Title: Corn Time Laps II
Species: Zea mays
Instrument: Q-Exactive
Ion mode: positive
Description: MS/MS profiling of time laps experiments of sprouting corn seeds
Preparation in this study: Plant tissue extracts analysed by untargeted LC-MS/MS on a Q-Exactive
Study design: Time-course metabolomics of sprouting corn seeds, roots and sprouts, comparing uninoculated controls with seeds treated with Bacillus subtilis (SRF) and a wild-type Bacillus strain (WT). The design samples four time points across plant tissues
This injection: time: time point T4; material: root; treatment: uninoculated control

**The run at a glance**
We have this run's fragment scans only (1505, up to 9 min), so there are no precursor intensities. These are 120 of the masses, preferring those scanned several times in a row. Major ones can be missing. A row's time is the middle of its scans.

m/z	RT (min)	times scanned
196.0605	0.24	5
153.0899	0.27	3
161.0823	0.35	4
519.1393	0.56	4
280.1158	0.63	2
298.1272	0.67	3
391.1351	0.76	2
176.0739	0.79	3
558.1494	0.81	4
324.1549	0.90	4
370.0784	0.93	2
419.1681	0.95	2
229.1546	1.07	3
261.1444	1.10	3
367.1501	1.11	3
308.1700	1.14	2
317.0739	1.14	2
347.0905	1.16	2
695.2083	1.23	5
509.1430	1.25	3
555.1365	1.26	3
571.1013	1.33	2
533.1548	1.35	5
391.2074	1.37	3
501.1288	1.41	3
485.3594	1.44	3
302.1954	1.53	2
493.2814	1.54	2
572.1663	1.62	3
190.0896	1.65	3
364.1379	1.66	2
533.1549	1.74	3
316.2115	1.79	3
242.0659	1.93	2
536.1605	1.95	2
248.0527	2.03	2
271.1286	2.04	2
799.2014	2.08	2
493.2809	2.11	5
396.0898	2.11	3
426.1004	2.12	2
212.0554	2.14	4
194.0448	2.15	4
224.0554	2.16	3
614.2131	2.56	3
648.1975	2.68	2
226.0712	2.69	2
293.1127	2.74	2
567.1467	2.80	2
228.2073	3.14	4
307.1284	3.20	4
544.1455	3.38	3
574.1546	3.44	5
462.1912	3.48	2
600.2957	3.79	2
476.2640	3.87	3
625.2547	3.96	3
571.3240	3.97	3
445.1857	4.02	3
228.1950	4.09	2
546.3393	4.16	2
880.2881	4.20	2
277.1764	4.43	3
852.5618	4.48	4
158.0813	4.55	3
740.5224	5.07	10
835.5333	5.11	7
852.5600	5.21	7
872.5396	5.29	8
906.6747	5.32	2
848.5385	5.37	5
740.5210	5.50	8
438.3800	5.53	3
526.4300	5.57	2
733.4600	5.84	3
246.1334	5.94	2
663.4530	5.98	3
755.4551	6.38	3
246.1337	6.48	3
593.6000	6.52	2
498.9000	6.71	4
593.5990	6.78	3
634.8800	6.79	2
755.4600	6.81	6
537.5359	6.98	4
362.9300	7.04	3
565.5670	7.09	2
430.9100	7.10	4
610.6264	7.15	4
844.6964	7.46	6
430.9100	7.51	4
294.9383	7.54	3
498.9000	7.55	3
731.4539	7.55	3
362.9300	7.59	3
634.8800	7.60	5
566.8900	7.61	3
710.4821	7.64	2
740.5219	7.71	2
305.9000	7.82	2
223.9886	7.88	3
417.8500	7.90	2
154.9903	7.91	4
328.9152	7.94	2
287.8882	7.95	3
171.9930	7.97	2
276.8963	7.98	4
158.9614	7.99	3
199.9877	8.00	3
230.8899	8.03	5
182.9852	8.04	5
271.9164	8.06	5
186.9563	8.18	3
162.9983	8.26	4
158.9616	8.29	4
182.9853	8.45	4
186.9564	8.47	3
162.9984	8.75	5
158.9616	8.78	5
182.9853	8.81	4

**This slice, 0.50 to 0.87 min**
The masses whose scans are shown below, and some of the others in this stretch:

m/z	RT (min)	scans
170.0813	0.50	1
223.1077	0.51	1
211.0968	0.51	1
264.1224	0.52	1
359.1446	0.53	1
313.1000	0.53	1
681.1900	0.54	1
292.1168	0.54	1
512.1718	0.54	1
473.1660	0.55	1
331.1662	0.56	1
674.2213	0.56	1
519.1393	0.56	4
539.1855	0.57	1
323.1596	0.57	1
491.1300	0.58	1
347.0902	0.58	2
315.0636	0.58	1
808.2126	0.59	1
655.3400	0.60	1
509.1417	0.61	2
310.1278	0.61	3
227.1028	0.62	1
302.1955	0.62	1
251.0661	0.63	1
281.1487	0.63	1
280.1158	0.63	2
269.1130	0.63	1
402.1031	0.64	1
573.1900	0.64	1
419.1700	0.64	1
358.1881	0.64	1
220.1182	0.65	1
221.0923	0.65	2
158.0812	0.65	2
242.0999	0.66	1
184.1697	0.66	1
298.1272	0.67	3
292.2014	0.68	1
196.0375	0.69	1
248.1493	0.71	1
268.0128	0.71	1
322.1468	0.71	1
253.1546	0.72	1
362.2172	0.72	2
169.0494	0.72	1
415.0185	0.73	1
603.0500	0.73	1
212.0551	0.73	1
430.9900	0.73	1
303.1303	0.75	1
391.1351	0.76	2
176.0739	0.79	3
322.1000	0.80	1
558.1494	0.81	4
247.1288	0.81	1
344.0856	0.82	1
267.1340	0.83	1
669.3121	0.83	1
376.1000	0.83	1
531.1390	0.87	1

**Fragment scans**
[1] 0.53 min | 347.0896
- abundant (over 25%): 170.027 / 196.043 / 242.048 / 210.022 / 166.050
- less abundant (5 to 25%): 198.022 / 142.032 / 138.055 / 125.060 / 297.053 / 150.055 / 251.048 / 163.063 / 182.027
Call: C13H19N2O7S+; most likely C13H18N2O7S as [M+H]+. No structure assigned. Estimated probability 0.86.
Peaks: m/z 297.053 C12H13N2O5S+ | m/z 251.048 C11H11N2O3S+ | m/z 242.048 C10H12NO4S+ | m/z 210.022 C9H8NO3S+ | m/z 198.022 C8H8NO3S+ | m/z 196.043 C9H10NO2S+ | m/z 182.027 C8H8NO2S+ | m/z 170.027 C7H8NO2S+ | m/z 166.050 C8H8NO3+ | m/z 150.055 C8H8NO2+ | m/z 142.032 C6H8NOS+ | m/z 138.055 C7H8NO2+ | m/z 125.060 C7H9O2+

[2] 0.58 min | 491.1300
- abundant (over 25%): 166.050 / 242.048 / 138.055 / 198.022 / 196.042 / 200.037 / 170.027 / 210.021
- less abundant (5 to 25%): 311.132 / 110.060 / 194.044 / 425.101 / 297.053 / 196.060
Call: Ranked ion formulas (unconfirmed): C23H27N2O6S2+ 0.12.

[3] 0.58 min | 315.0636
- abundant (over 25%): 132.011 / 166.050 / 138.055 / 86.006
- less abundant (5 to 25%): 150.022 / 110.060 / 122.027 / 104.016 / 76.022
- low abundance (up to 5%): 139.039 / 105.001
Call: Tentative composition C12H15N2O6S+. Estimated probability 0.63.
Peaks: m/z 166.050 C8H8NO3+ | m/z 150.022 C4H8NO3S+ | m/z 138.055 C7H8NO2+ | m/z 132.011 C4H6NO2S+ | m/z 122.027 C3H8NO2S+ | m/z 110.060 C6H8NO+ | m/z 104.016 C3H6NOS+ | m/z 86.006 C3H4NS+ | m/z 76.022 C2H6NS+

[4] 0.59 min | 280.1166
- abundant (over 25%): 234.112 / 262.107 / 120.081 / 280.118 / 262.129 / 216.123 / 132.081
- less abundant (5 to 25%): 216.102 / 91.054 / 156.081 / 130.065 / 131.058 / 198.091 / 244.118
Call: The ion is C14H18NO5+. Estimated probability 0.99. Class: Carboxylic acids and derivatives.
Candidates for C14H19NO6 [M+H-H2O]+, with the chance of each: O=C(O)C(Cc1ccccc1)NCC(=O)C(O)C(O)CO, p=27% | O=C(O)C(Cc1ccccc1)NCC1(O)OCC(O)C1O, p=11% | other, p=62%
Peaks: m/z 280.118 C14H18NO5+ precursor | m/z 262.107 C14H16NO4+ | m/z 234.112 C13H16NO3+ | m/z 216.102 C13H14NO2+ | m/z 198.091 C13H12NO+ | m/z 156.081 C11H10N+ | m/z 132.081 C9H10N+ | m/z 130.065 C9H8N+ | m/z 120.081 C8H10N+ | m/z 91.054 C7H7+

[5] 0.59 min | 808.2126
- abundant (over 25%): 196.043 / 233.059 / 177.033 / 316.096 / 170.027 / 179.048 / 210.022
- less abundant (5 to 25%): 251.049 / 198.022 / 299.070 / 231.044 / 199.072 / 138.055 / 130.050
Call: Low-mass fragments fit 130.050 C5H8NO3+.

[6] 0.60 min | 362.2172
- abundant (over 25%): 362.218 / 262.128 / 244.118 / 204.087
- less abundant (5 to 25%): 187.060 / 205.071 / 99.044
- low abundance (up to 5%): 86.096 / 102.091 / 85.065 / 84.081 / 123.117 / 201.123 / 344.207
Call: C17H32NO7+; most likely C17H31NO7 as [M+H]+. No structure assigned. Estimated probability 0.83.
Peaks: m/z 362.218 C17H32NO7+ precursor | m/z 344.207 C17H30NO6+ | m/z 262.128 C11H20NO6+ | m/z 244.118 C11H18NO5+ | m/z 205.071 C8H13O6+ | m/z 204.087 C8H14NO5+ | m/z 187.060 C8H11O5+ | m/z 123.117 C9H15+ | m/z 102.091 C5H12NO+ | m/z 99.044 C5H7O2+ | m/z 86.096 C5H12N+ | m/z 85.065 C5H9O+ | m/z 84.081 C5H10N+

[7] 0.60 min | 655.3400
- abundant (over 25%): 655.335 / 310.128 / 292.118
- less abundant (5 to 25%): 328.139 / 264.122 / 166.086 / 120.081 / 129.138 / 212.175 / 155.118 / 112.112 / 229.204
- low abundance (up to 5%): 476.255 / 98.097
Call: Low-mass fragments fit 129.138 C7H17N2+, 120.081 C8H10N+, 112.112 C7H14N+.

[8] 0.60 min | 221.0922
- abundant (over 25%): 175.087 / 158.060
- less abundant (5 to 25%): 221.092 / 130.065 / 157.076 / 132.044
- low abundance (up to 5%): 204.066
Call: [M+H]+ of C11H12N2O3; best candidate, uncertain: Oxindolylalanine, NC(CC1C(=O)Nc2ccccc21)C(=O)O. Estimated probability 0.64. Class: Indoles and derivatives.
Candidates for C11H12N2O3 [M+H]+, with the chance of each: Oxindolylalanine, NC(CC1C(=O)Nc2ccccc21)C(=O)O, p=64% | O=C(O)C1CC2c3ccccc3NOC2N1, p=4% | 2-(3-amino-2-oxo-3,4-dihydro-1H-quinolin-4-yl)acetic acid, NC1C(=O)Nc2ccccc2C1CC(=O)O, p=4% | O=C(O)C1CC2(O)c3ccccc3NC2N1, p=3% | other, p=25%
Peaks: m/z 221.092 C11H13N2O3+ precursor | m/z 175.087 C10H11N2O+ | m/z 158.060 C10H8NO+ | m/z 157.076 C10H9N2+ | m/z 132.044 C8H6NO+ | m/z 130.065 C9H8N+

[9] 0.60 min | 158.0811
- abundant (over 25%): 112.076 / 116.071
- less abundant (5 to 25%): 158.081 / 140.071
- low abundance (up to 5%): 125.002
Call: The ion is C7H12NO3+. Estimated probability 1.00. Class: Carboxylic acids and derivatives.
Peaks: m/z 158.081 C7H12NO3+ precursor | m/z 140.071 C7H10NO2+ | m/z 116.071 C5H10NO2+ | m/z 112.076 C6H10NO+

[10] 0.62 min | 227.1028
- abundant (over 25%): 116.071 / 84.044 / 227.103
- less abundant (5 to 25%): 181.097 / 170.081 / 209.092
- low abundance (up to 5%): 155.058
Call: [M+H]+ of C10H14N2O4; a weak lead is PyroGlu-Pro, O=C1CCC(C(=O)N2CCCC2C(=O)O)N1 or something close to it. Estimated probability 0.53.
Peaks: m/z 227.103 C10H15N2O4+ precursor | m/z 209.092 C10H13N2O3+ | m/z 181.097 C9H13N2O2+ | m/z 170.081 C8H12NO3+ | m/z 116.071 C5H10NO2+ | m/z 84.044 C4H6NO+

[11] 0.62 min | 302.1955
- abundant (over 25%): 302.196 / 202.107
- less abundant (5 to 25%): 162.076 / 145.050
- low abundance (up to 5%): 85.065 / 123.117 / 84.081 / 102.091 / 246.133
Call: Likely CC1(C)CC(O)CC(C)(C)N1CCOC(=O)CCC(=O)O (C15H27NO5, [M+H]+). Estimated probability 0.73.
Candidates for C15H27NO5 [M+H]+, with the chance of each: CC1(C)CC(O)CC(C)(C)N1CCOC(=O)CCC(=O)O, p=73% | other, p=27%
Peaks: m/z 302.196 C15H28NO5+ precursor | m/z 202.107 C9H16NO4+ | m/z 162.076 C6H12NO4+ | m/z 145.050 C6H9O4+ (piece *CCOC(=O)CCC(=O)O) | m/z 85.065 C5H9O+

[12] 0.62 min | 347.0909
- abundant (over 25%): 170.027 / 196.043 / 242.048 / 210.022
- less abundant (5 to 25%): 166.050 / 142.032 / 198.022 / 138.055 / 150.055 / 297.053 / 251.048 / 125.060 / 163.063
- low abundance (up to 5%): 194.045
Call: C13H19N2O7S+; most likely C13H18N2O7S as [M+H]+. No structure assigned. Estimated probability 0.86.
Peaks: m/z 297.053 C12H13N2O5S+ | m/z 251.048 C11H11N2O3S+ | m/z 242.048 C10H12NO4S+ | m/z 210.022 C9H8NO3S+ | m/z 198.022 C8H8NO3S+ | m/z 196.043 C9H10NO2S+ | m/z 194.045 C9H8NO4+ | m/z 170.027 C7H8NO2S+ | m/z 166.050 C8H8NO3+ | m/z 150.055 C8H8NO2+ | m/z 142.032 C6H8NOS+ | m/z 138.055 C7H8NO2+ | m/z 125.060 C7H9O2+

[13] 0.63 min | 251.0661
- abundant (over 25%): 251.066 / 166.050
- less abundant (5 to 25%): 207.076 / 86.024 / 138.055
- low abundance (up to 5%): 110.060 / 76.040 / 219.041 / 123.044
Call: Best formula C11H10N2O5 as [M+H]+; not identified further.
Peaks: m/z 251.066 C11H11N2O5+ precursor | m/z 207.076 C10H11N2O3+ | m/z 166.050 C8H8NO3+ | m/z 138.055 C7H8NO2+ | m/z 110.060 C6H8NO+ | m/z 86.024 C3H4NO2+

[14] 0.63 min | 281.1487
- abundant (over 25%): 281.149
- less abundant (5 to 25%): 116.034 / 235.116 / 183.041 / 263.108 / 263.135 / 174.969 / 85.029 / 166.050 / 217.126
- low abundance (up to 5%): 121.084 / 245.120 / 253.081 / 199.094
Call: Tentative composition C14H21N2O4+. A better scan would help confirm this.

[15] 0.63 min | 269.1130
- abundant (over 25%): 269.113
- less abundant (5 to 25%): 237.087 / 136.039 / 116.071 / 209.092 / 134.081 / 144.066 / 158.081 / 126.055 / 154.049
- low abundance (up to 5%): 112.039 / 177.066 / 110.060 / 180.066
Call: C12H17N2O5+; most likely C12H16N2O5 as [M+H]+. No structure assigned. Estimated probability 0.85.
Peaks: m/z 269.113 C12H17N2O5+ precursor | m/z 237.087 C11H13N2O4+ | m/z 209.092 C10H13N2O3+ | m/z 180.066 C9H10NO3+ | m/z 177.066 C9H9N2O2+ | m/z 158.081 C7H12NO3+ | m/z 154.049 C7H8NO3+ | m/z 144.066 C6H10NO3+ | m/z 136.039 C7H6NO2+ | m/z 134.081 C5H12NO3+ | m/z 126.055 C6H8NO2+ | m/z 116.071 C5H10NO2+ | m/z 112.039 C5H6NO2+ | m/z 110.060 C6H8NO+

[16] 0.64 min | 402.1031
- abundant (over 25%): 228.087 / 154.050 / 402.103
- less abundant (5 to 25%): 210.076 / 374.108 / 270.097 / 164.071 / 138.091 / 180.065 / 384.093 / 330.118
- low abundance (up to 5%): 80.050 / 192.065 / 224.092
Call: The ion is best explained as C16H20NO11+.
Peaks: m/z 402.103 C16H20NO11+ precursor | m/z 384.093 C16H18NO10+ | m/z 374.108 C15H20NO10+ | m/z 330.118 C14H20NO8+ | m/z 270.097 C12H16NO6+ | m/z 228.087 C10H14NO5+ | m/z 210.076 C10H12NO4+ | m/z 192.065 C10H10NO3+ | m/z 180.065 C9H10NO3+ | m/z 164.071 C9H10NO2+ | m/z 154.050 C7H8NO3+ | m/z 138.091 C8H12NO+ | m/z 80.050 C5H6N+

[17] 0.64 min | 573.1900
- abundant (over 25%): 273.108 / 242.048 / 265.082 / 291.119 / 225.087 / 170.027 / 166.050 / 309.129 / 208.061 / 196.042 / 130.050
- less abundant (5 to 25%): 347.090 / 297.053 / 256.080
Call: Ranked ion formulas (unconfirmed): C28H33N2O9S+ 0.09. Low-mass fragments fit 130.050 C5H8NO3+.

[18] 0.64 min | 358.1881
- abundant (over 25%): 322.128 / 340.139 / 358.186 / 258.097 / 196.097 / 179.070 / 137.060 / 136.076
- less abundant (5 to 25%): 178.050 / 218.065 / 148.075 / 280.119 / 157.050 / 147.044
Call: Low-mass fragments fit 136.076 C8H10NO+.

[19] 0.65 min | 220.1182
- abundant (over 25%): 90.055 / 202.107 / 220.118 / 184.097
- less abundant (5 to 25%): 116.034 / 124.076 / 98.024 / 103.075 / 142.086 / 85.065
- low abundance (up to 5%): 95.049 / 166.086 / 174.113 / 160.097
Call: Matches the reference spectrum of pantothenic acid. Formula C9H17NO5, ion [M+H]+, structure CC(C)(CO)C(O)C(=O)NCCC(=O)O.
Peaks: m/z 220.118 C9H18NO5+ precursor | m/z 202.107 C9H16NO4+ | m/z 184.097 C9H14NO3+ | m/z 174.113 C8H16NO3+ | m/z 166.086 C9H12NO2+ | m/z 160.097 C7H14NO3+ (piece *CNC(=O)C(O)C(C)(C)CO) | m/z 142.086 C7H12NO2+ | m/z 124.076 C7H10NO+ | m/z 116.034 C4H6NO3+ (piece *C(=O)NCCC(=O)O) | m/z 103.075 C5H11O2+ (piece *C(O)C(C)(C)CO) | m/z 98.024 C4H4NO2+ | m/z 95.049 C6H7O+ | m/z 90.055 C3H8NO2+ | m/z 85.065 C5H9O+

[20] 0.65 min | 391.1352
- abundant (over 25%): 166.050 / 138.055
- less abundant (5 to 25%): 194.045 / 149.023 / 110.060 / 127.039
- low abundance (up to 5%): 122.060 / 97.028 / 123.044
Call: [M+NH4]+ of C15H19NO10; a weak lead is DIMBOA + O-Hex, COc1ccc2c(c1)OC(OC1OC(CO)C(O)C(O)C1O)C(=O)N2O or something close to it. Estimated probability 0.64.
Peaks: m/z 194.045 C9H8NO4+ | m/z 166.050 C8H8NO3+ | m/z 149.023 C8H5O3+ | m/z 138.055 C7H8NO2+ | m/z 127.039 C6H7O3+ | m/z 110.060 C6H8NO+

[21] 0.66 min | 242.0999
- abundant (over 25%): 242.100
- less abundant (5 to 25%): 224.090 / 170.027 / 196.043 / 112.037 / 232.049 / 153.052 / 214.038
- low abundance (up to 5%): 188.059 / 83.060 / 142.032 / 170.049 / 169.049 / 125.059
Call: Appears at about the same time as scan 19, and the two masses fit one molecule, C9H17NO5, as [M+H]+ there and [M+Na]+ here. [M+Na]+ of C9H17NO5; best candidate, uncertain: pantothenic acid, CC(C)(CO)C(O)C(=O)NCCC(=O)O.

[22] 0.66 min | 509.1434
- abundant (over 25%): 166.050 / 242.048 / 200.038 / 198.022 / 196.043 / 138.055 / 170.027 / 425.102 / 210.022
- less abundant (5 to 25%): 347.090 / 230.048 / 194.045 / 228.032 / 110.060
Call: Ranked ion formulas (unconfirmed): C19H29N2O12S+ 0.09. Precursor loses C6H10O5 to 347.090.

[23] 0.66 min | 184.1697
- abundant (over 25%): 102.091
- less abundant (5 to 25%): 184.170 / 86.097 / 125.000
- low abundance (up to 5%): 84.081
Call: Tentative composition C11H22NO+. Estimated probability 0.76.
Peaks: m/z 184.170 C11H22NO+ precursor | m/z 102.091 C5H12NO+ | m/z 86.097 C5H12N+

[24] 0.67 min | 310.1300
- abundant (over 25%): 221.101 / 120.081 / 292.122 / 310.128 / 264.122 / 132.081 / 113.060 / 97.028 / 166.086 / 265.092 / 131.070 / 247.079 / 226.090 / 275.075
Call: Low-mass fragments fit 132.081 C9H10N+, 120.081 C8H10N+, 113.060 C6H9O2+.

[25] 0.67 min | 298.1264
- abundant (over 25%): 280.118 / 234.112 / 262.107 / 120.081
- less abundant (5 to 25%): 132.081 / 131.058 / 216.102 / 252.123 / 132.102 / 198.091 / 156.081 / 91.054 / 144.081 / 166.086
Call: C14H20NO6+; most likely C14H19NO6 as [M+H]+. No structure assigned. Estimated probability 0.98. Class: Carboxylic acids and derivatives.
Candidates for C14H19NO6 [M+H]+, with the chance of each: O=C(O)C(Cc1ccccc1)NCC1(O)OCC(O)C1O, p=24% | O=C(O)C(Cc1ccccc1)NCC(=O)C(O)C(O)CO, p=19% | other, p=57%
Peaks: m/z 280.118 C14H18NO5+ | m/z 262.107 C14H16NO4+ | m/z 252.123 C13H18NO4+ | m/z 234.112 C13H16NO3+ | m/z 216.102 C13H14NO2+ | m/z 198.091 C13H12NO+ | m/z 166.086 C9H12NO2+ | m/z 156.081 C11H10N+ | m/z 144.081 C10H10N+ | m/z 132.102 C6H14NO2+ | m/z 132.081 C9H10N+ | m/z 120.081 C8H10N+ | m/z 91.054 C7H7+

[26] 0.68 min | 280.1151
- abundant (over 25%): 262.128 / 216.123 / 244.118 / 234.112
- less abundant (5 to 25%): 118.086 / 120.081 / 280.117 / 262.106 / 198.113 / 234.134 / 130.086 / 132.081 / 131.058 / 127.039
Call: Elutes with scan 25, and the two masses fit one molecule, C14H19NO6, as [M+H]+ there and [M+H-H2O]+ here. Without that clue: Low-mass fragments fit 127.039 C6H7O3+, 120.081 C8H10N+, 118.086 C5H12NO2+.

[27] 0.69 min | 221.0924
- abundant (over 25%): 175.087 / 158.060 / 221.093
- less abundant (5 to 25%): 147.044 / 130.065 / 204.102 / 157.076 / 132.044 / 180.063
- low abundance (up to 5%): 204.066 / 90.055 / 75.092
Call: [M+H]+ of C11H12N2O3; best candidate, uncertain: Oxindolylalanine, NC(CC1C(=O)Nc2ccccc21)C(=O)O. Estimated probability 0.62.
Candidates for C11H12N2O3 [M+H]+, with the chance of each: Oxindolylalanine, NC(CC1C(=O)Nc2ccccc21)C(=O)O, p=62% | O=C(O)C1CC2c3ccccc3NOC2N1, p=4% | 2-(3-amino-2-oxo-3,4-dihydro-1H-quinolin-4-yl)acetic acid, NC1C(=O)Nc2ccccc2C1CC(=O)O, p=4% | O=C(O)C1CC2(O)c3ccccc3NC2N1, p=3% | other, p=27%
Peaks: m/z 221.093 C11H13N2O3+ precursor | m/z 175.087 C10H11N2O+ | m/z 158.060 C10H8NO+ | m/z 157.076 C10H9N2+ | m/z 147.044 C9H7O2+ | m/z 132.044 C8H6NO+ | m/z 130.065 C9H8N+

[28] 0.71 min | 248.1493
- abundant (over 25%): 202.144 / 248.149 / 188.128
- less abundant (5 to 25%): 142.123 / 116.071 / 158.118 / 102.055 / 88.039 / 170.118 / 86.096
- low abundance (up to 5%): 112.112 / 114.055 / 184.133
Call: C11H22NO5+; most likely C11H21NO5 as [M+H]+. No structure assigned. Estimated probability 0.99. Class: Carboxylic acids and derivatives.
Peaks: m/z 248.149 C11H22NO5+ precursor | m/z 202.144 C10H20NO3+ | m/z 188.128 C9H18NO3+ | m/z 170.118 C9H16NO2+ | m/z 158.118 C8H16NO2+ | m/z 142.123 C8H16NO+ | m/z 116.071 C5H10NO2+ | m/z 112.112 C7H14N+ | m/z 102.055 C4H8NO2+ | m/z 88.039 C3H6NO2+ | m/z 86.096 C5H12N+

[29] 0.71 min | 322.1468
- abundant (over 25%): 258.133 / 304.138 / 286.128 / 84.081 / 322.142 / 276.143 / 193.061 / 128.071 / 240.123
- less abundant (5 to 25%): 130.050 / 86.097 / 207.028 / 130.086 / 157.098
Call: Low-mass fragments fit 130.086 C6H12NO2+, 130.050 C5H8NO3+, 86.097 C5H12N+, 84.081 C5H10N+.

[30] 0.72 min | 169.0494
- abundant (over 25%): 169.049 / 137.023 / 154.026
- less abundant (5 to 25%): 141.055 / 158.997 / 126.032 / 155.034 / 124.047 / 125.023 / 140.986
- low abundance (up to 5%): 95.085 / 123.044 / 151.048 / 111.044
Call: The ion is C8H9O4+. Estimated probability 1.00. Class: Organooxygen compounds.
Peaks: m/z 169.049 C8H9O4+ precursor | m/z 155.034 C7H7O4+ | m/z 154.026 C7H6O4+• | m/z 141.055 C7H9O3+ | m/z 137.023 C7H5O3+ | m/z 126.032 C6H6O3+• | m/z 125.023 C6H5O3+ | m/z 123.044 C7H7O2+ | m/z 111.044 C6H7O2+

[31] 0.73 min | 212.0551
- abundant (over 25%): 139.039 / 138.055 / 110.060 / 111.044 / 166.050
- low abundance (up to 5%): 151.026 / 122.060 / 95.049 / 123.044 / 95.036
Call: Likely DIMBOA, COc1ccc2c(c1)OC(O)C(=O)N2O (C9H9NO5, [M+H]+). Estimated probability 0.74.
Candidates for C9H9NO5 [M+H]+, with the chance of each: DIMBOA, COc1ccc2c(c1)OC(O)C(=O)N2O, p=74% | 2,5-dihydroxy-7-methoxy-4H-1,4-benzoxazin-3-one, COc1cc(O)c2c(c1)OC(O)C(=O)N2, p=3% | other, p=23%
Peaks: m/z 166.050 C8H8NO3+ | m/z 139.039 C7H7O3+ | m/z 138.055 C7H8NO2+ | m/z 111.044 C6H7O2+ | m/z 110.060 C6H8NO+

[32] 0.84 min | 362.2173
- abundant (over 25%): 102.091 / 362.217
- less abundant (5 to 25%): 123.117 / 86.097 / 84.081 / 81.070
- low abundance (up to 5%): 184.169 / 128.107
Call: Ranked ion formulas (unconfirmed): C17H32NO7+ 0.86. Under C17H32NO7+: peaks explained: 184.169 C11H22NO+, 123.117 C9H15+, 81.070 C6H9+.

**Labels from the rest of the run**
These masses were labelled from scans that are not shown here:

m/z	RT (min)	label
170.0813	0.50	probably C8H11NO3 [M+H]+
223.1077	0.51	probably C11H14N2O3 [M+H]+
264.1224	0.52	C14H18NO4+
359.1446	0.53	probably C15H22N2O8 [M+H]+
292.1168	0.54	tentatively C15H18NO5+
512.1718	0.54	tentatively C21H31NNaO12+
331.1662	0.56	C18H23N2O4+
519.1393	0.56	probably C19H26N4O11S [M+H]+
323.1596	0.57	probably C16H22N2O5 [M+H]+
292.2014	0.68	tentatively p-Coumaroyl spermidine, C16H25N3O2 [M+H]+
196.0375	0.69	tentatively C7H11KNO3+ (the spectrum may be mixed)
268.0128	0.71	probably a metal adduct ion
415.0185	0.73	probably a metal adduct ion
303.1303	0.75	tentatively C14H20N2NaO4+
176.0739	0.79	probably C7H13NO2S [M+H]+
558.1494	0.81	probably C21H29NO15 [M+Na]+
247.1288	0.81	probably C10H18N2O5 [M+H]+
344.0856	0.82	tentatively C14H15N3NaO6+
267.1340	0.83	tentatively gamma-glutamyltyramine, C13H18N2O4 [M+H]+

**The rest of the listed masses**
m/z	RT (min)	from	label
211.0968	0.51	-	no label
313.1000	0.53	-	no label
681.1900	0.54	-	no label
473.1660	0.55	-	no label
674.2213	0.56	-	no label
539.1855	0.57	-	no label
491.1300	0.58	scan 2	no label
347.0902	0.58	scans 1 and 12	probably C13H18N2O7S [M+H]+
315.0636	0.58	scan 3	tentatively C12H15N2O6S+
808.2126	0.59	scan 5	no label
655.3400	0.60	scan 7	no label
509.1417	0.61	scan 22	no label
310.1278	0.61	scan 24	no label
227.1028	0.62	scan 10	tentatively PyroGlu-Pro or an isomer, C10H14N2O4 [M+H]+
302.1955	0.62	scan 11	likely CC1(C)CC(O)CC(C)(C)N1CCOC(=O)CCC(=O)O, C15H27NO5 [M+H]+, usually a lab contaminant
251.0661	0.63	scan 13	probably C11H10N2O5 [M+H]+
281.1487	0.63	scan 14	tentatively C14H21N2O4+
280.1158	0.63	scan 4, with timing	probably [M+H-H2O]+ of the molecule that gives 298.1272 (C14H19NO6)
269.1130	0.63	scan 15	probably C12H16N2O5 [M+H]+
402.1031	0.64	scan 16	C16H20NO11+
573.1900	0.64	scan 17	no label
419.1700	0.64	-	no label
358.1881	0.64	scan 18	no label
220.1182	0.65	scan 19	putatively pantothenic acid, C9H17NO5 [M+H]+
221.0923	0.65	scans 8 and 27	tentatively Oxindolylalanine, C11H12N2O3 [M+H]+
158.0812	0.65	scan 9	C7H12NO3+
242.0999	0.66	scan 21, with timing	probably [M+Na]+ of the molecule that gives 220.1182 (putatively pantothenic acid)
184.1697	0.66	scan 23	tentatively C11H22NO+
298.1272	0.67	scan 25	probably C14H19NO6 [M+H]+
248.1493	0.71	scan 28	probably C11H21NO5 [M+H]+
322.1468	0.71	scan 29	no label
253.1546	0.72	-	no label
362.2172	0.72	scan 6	probably C17H31NO7 [M+H]+
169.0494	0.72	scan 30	C8H9O4+
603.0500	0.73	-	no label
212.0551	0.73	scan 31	likely DIMBOA, C9H9NO5 [M+H]+
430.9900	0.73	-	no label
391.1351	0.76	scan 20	tentatively DIMBOA + O-Hex or an isomer, C15H19NO10 [M+NH4]+
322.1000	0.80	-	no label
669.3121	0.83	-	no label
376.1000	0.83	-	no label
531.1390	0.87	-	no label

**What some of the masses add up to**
- At 0.65 min, 2 masses probably come from one molecule, putatively pantothenic acid (C9H17NO5): 220.1182 [M+H]+ and 242.0999 [M+Na]+.
- At 0.67 min, 2 masses probably come from one molecule, C14H19NO6: 298.1272 [M+H]+ and 280.1158 [M+H-H2O]+.